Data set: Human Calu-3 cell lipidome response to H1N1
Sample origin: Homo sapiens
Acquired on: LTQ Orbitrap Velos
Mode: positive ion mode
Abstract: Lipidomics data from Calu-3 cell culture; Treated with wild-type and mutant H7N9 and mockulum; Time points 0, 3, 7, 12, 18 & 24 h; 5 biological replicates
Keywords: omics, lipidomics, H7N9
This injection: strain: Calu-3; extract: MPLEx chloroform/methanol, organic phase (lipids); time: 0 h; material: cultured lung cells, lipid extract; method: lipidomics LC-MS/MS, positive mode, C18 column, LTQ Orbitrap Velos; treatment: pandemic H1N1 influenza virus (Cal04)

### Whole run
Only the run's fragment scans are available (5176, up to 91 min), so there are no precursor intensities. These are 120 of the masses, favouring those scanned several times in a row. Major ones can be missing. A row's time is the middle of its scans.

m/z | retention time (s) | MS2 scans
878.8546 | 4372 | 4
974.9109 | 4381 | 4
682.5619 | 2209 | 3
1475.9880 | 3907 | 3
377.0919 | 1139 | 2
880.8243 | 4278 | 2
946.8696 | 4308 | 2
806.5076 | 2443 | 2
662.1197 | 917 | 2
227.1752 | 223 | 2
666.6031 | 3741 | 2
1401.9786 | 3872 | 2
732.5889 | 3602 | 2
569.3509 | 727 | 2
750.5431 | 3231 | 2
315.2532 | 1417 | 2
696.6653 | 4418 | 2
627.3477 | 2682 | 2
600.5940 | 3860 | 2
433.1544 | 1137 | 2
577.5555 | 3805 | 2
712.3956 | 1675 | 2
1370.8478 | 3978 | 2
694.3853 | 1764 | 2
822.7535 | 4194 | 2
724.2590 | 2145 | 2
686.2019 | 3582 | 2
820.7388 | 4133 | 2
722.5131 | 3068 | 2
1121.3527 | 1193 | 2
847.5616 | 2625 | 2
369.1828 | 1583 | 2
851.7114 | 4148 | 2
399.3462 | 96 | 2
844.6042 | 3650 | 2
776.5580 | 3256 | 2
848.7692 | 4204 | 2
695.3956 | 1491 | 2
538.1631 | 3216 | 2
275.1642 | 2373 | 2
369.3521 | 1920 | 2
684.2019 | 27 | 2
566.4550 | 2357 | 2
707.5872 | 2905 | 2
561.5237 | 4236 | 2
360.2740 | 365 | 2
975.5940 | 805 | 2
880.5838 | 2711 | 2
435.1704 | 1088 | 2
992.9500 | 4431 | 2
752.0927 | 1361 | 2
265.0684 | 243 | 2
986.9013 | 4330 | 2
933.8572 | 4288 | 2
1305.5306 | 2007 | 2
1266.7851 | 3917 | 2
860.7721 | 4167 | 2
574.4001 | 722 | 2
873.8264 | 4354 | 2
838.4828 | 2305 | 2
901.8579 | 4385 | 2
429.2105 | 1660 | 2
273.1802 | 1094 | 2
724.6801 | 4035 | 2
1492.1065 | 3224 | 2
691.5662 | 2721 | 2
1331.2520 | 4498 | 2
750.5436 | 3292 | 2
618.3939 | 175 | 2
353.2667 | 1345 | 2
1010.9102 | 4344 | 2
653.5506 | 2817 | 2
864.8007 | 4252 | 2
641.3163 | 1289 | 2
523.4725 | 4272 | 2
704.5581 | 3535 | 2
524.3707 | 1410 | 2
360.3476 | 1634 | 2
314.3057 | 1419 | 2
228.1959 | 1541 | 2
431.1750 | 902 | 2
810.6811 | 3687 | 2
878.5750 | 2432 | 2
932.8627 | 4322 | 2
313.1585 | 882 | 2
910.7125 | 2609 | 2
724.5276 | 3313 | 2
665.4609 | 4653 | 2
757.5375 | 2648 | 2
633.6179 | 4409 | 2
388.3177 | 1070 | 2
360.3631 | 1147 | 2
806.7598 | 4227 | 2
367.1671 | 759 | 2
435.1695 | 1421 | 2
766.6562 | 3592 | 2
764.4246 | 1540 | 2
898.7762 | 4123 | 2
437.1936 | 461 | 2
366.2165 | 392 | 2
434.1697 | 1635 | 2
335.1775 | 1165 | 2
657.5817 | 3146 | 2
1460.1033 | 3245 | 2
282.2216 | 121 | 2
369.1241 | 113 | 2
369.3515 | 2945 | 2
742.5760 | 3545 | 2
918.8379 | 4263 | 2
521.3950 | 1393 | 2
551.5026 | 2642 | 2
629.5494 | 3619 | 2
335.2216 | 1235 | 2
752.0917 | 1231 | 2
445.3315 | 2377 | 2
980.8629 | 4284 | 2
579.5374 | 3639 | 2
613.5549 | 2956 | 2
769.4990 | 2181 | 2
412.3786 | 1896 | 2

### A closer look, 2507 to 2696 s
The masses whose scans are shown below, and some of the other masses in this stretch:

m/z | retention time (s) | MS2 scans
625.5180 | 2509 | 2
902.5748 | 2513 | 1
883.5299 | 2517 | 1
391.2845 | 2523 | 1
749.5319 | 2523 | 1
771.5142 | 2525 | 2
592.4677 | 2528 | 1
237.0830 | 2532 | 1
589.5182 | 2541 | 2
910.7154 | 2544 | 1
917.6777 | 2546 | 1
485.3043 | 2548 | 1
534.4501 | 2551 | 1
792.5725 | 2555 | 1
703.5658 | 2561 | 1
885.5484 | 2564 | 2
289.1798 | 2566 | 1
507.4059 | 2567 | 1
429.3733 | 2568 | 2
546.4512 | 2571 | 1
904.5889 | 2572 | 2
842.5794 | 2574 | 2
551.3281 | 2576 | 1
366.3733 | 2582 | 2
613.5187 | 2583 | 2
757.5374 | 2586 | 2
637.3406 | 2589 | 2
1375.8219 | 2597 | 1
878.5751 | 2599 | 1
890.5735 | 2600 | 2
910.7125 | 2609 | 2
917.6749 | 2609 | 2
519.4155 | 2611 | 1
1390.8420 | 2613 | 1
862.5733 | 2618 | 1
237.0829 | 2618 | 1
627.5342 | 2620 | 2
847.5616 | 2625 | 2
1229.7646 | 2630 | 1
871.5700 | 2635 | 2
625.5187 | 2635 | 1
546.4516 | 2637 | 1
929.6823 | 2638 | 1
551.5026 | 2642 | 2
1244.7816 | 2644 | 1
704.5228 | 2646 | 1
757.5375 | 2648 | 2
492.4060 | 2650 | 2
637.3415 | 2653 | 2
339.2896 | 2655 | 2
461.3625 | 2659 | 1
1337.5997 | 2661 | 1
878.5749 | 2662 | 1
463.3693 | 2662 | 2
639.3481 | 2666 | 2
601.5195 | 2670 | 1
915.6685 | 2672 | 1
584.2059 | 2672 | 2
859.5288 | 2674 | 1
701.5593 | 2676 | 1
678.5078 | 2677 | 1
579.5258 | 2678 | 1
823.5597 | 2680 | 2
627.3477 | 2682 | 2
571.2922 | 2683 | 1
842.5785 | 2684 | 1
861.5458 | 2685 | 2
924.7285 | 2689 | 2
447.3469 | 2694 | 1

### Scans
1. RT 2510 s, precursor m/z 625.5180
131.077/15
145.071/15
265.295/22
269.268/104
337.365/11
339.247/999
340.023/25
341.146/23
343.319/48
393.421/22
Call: Composition C41H69O4+; not identified further. This scan alone may not settle the call. Some main peaks are unassigned, so the spectrum may be mixed.

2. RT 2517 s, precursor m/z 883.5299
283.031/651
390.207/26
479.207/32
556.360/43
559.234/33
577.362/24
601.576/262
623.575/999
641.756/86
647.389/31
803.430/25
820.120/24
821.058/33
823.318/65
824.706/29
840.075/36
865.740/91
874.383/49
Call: Ion C45H81NaO13P+, likely [M+Na]+ of C45H81O13P; structure open. This scan alone may not settle the call.
Annotated peaks:
- 601.576 C37H77O5+

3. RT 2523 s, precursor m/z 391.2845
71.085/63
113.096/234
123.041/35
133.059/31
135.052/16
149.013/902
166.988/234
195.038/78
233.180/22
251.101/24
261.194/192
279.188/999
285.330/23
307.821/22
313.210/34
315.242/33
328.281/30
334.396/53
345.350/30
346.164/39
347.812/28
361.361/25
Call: Ion formula probably C24H39O4+. Some main peaks are unassigned, so the spectrum may be mixed.

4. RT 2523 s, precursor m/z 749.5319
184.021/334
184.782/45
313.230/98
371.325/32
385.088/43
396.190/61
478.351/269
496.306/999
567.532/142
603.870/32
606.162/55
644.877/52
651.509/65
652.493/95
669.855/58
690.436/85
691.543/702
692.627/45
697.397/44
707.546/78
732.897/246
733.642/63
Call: Ion formula probably C40H78O10P+. This scan alone may not settle the call. Some main peaks are unassigned, so the spectrum may be mixed.

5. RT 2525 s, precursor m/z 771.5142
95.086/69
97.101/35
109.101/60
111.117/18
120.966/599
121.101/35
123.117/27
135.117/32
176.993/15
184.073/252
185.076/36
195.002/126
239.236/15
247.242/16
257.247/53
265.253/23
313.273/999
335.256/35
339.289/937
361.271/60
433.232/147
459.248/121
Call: Ion formula probably C40H77NaO10P+.
Annotated peaks:
- 95.086 C7H11+
- 109.101 C8H13+
- 195.002 C3H9NaO6P+
- 257.247 C16H33O2+
- 313.273 C19H37O3+
- 339.289 C21H39O3+
- 361.271 C21H38NaO3+
- 433.232 C19H39NaO7P+
- 459.248 C21H41NaO7P+

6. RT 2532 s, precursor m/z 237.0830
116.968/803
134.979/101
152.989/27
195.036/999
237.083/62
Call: Reads as inorganic or metal-containing ion.

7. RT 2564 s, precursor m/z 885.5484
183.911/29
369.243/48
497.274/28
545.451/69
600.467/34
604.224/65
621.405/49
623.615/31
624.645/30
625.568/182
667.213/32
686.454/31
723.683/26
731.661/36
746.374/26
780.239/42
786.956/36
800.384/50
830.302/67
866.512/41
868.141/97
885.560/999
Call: Ion formula probably C45H83NaO13P+. This scan alone may not settle the call.

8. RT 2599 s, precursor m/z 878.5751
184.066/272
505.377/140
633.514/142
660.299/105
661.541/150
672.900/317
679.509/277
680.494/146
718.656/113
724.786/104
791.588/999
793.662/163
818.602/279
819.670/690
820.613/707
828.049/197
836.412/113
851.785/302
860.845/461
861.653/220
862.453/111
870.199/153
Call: Ion formula probably C45H85NO13P+.

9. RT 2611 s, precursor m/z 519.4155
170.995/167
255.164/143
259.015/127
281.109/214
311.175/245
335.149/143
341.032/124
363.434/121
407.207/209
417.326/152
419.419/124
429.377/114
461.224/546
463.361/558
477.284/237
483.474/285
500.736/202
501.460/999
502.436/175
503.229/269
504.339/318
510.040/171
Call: Ion formula probably C31H55N2O4+. This scan alone may not settle the call.

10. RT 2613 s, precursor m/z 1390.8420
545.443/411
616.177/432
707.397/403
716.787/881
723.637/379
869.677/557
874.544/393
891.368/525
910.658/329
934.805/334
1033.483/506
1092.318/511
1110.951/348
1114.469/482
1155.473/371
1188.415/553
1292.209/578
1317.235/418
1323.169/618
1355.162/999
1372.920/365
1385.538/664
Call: Ion formula probably C66H124N3O27+. This ion alone may not settle the call. Some main peaks are unassigned, so the spectrum may be mixed.

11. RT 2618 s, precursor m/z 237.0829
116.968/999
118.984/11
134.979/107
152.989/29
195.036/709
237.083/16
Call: Reads as inorganic or metal-containing ion.

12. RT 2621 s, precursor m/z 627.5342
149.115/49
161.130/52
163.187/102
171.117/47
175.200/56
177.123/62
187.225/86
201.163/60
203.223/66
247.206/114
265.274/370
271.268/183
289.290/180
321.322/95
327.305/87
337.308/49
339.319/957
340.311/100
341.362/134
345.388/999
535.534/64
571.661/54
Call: Ion formula probably C41H71O4+. Some main peaks are unassigned, so the spectrum may be mixed.

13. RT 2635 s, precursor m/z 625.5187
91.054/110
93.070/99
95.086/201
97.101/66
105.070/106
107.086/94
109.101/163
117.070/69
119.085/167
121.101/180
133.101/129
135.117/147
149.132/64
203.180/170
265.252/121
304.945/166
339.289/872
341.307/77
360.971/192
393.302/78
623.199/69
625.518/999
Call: Ion C41H69O4+, likely [M+H-H2O]+ of C41H70O5; structure open.
Annotated peaks:
- 91.054 C7H7+
- 93.070 C7H9+
- 95.086 C7H11+
- 97.101 C7H13+
- 105.070 C8H9+
- 107.086 C8H11+
- 109.101 C8H13+
- 117.070 C9H9+
- 119.085 C9H11+
- 121.101 C9H13+
- 133.101 C10H13+
- 135.117 C10H15+
- 149.132 C11H17+
- 203.180 C15H23+
- 265.252 C18H33O+
- 339.289 C21H39O3+
- 625.518 C41H69O4+ precursor

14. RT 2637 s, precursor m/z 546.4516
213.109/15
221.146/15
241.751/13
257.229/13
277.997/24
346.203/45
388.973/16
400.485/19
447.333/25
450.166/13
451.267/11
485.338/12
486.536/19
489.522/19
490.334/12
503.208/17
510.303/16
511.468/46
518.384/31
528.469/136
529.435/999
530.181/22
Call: Ion formula probably C34H60NO4+. This scan alone may not settle the call. Some main peaks are unassigned, so the spectrum may be mixed.

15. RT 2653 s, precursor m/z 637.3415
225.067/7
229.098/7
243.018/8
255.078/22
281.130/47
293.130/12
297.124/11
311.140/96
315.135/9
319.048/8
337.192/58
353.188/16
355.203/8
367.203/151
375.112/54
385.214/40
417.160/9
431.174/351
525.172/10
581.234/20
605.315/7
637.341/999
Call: Tentative formulas, best first: C34H55O7P2+, score 0.38. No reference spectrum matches.

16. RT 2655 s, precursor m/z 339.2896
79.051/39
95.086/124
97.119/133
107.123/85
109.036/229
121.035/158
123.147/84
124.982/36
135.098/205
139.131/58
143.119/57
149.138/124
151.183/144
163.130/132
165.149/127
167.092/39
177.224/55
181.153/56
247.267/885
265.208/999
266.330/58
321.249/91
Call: Composition C21H39O3+; not identified further. This scan alone may not settle the call.

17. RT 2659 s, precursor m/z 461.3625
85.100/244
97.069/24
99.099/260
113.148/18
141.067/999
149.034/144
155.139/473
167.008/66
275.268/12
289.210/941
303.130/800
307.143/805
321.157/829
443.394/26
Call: Ion formula probably C29H49O4+. This ion alone may not settle the call. Some main peaks are unassigned, so the spectrum may be mixed.

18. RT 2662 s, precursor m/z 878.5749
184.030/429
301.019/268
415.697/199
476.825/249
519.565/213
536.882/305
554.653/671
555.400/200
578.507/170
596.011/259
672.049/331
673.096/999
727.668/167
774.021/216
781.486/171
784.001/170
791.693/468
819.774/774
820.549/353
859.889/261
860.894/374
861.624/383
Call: Ion formula probably C45H85NO13P+. Some main peaks are unassigned, so the spectrum may be mixed.

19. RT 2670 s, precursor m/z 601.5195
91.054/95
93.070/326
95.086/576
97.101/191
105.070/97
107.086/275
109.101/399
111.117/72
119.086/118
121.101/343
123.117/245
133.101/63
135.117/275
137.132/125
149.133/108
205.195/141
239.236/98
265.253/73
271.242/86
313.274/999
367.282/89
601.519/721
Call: Ion formula probably C39H69O4+.
Annotated peaks:
- 91.054 C7H7+
- 93.070 C7H9+
- 95.086 C7H11+
- 97.101 C7H13+
- 105.070 C8H9+
- 107.086 C8H11+
- 109.101 C8H13+
- 111.117 C8H15+
- 119.086 C9H11+
- 121.101 C9H13+
- 123.117 C9H15+
- 133.101 C10H13+
- 135.117 C10H15+
- 137.132 C10H17+
- 149.133 C11H17+
- 205.195 C15H25+
- 239.236 C16H31O+
- 265.253 C18H33O+
- 271.242 C20H31+
- 313.274 C19H37O3+
- 601.519 C39H69O4+ precursor

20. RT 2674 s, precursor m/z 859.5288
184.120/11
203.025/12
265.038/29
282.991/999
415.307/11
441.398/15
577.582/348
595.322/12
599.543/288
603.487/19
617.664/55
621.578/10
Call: Ion C43H81NaO13P+, likely [M+Na]+ of C43H81O13P; structure open. This scan alone may not settle the call.

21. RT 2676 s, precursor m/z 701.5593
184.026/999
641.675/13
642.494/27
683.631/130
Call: Ion formula probably C39H78N2O6P+.

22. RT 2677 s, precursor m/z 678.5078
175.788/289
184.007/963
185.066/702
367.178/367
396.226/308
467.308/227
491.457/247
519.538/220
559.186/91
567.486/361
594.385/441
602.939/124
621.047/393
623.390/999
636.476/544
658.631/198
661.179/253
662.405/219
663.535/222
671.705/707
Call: Ion formula probably C36H73NO8P+.

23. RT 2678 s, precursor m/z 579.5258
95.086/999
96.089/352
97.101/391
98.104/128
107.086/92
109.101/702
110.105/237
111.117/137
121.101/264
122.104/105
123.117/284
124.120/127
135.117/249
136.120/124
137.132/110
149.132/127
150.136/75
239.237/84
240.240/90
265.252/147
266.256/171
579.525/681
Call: Fragments with one fitting formula: 149.132 C11H17+, 137.132 C10H17+, 135.117 C10H15+, 123.117 C9H15+, 121.101 C9H13+, 111.117 C8H15+, 109.101 C8H13+, 107.086 C8H11+, 97.101 C7H13+, 95.086 C7H11+. No confident formula. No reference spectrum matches.

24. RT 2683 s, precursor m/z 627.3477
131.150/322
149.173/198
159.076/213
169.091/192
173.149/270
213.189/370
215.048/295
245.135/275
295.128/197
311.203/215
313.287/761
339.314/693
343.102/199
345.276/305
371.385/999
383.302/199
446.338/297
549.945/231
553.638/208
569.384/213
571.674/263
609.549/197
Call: Fragments with one fitting formula: 159.076 C6H11N2O3+. No confident formula. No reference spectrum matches.

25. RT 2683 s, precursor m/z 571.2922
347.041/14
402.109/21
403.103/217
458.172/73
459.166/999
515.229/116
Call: Tentatively Belfosdil, CCCCOP(=O)(CC(CCOc1ccccc1)CP(=O)(OCCCC)OCCCC)OCCCC (C27H50O7P2, [M+Na]+). Class: Organic phosphonic acids and derivatives.
Annotated peaks:
- 403.103 C15H26NaO7P2+ (loss of C12H24)
- 459.166 C19H34NaO7P2+ (loss of C8H16)
- 515.229 C23H42NaO7P2+ (loss of C4H8)
Chance of each structure for C27H50O7P2 [M+Na]+:
- Belfosdil, CCCCOP(=O)(CC(CCOc1ccccc1)CP(=O)(OCCCC)OCCCC)OCCCC 0.57
- something else 0.43

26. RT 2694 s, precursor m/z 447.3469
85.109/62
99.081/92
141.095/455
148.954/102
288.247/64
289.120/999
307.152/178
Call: Ion formula probably C28H47O4+. Some main peaks are unassigned, so the spectrum may be mixed.

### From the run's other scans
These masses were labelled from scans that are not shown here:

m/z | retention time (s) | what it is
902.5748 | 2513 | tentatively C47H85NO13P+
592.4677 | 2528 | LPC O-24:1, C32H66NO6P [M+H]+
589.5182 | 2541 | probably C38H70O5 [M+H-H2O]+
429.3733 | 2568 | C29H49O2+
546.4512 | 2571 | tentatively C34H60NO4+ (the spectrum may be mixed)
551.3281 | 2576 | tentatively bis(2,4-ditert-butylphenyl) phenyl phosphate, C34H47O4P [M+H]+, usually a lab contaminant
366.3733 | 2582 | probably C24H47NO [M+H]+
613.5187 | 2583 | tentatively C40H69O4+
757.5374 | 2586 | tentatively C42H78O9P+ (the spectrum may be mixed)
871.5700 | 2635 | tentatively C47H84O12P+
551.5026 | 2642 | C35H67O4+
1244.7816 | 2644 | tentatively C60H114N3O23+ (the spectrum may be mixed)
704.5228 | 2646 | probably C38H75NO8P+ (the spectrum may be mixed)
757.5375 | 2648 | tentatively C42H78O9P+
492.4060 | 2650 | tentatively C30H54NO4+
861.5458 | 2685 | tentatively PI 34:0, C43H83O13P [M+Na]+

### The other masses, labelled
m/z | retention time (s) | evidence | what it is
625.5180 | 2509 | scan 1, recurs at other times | probably C41H69O4+ (the spectrum may be mixed) (perhaps background, or a peak's tail)
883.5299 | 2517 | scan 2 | probably C45H81O13P [M+Na]+
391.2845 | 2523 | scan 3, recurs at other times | tentatively C24H39O4+ (the spectrum may be mixed) (perhaps background, or a peak's tail)
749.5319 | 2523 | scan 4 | tentatively C40H78O10P+ (the spectrum may be mixed)
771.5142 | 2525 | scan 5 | tentatively C40H77NaO10P+
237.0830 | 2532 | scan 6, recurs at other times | probably an inorganic or metal-containing ion (perhaps background, or a peak's tail)
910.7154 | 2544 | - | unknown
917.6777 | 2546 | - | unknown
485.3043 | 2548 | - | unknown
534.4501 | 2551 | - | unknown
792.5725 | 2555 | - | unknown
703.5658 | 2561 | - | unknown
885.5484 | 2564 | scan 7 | tentatively C45H83NaO13P+
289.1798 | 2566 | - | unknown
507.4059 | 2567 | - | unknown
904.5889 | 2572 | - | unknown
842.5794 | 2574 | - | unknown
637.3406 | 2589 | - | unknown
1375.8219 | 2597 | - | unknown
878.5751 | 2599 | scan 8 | tentatively C45H85NO13P+
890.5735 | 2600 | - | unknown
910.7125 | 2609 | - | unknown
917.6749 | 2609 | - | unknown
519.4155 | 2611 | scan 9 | tentatively C31H55N2O4+
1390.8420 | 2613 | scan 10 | tentatively C66H124N3O27+ (the spectrum may be mixed)
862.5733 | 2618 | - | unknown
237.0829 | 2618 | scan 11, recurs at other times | probably an inorganic or metal-containing ion (perhaps background, or a peak's tail)
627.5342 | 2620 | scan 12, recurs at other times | tentatively C41H71O4+ (the spectrum may be mixed) (perhaps background, or a peak's tail)
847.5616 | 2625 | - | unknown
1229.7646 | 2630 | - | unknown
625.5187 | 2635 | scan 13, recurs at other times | probably C41H70O5 [M+H-H2O]+ (perhaps background, or a peak's tail)
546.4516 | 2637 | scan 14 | tentatively C34H60NO4+ (the spectrum may be mixed)
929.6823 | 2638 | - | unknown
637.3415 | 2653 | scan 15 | unknown
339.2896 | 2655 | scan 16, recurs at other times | probably C21H39O3+ (perhaps background, or a peak's tail)
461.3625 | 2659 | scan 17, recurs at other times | tentatively C29H49O4+ (the spectrum may be mixed) (perhaps background, or a peak's tail)
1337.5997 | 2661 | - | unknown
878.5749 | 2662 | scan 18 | tentatively C45H85NO13P+ (the spectrum may be mixed)
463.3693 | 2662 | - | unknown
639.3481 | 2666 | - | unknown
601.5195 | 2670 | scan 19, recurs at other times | tentatively C39H69O4+ (perhaps background, or a peak's tail)
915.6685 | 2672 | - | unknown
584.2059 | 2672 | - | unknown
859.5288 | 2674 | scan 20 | probably C43H81O13P [M+Na]+
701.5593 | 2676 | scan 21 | tentatively C39H78N2O6P+
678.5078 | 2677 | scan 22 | tentatively C36H73NO8P+
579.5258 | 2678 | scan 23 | unknown
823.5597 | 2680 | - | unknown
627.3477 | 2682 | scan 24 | unknown
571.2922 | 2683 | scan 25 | tentatively Belfosdil, C27H50O7P2 [M+Na]+
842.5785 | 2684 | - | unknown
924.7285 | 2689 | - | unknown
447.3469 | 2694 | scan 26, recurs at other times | tentatively C28H47O4+ (the spectrum may be mixed) (perhaps background, or a peak's tail)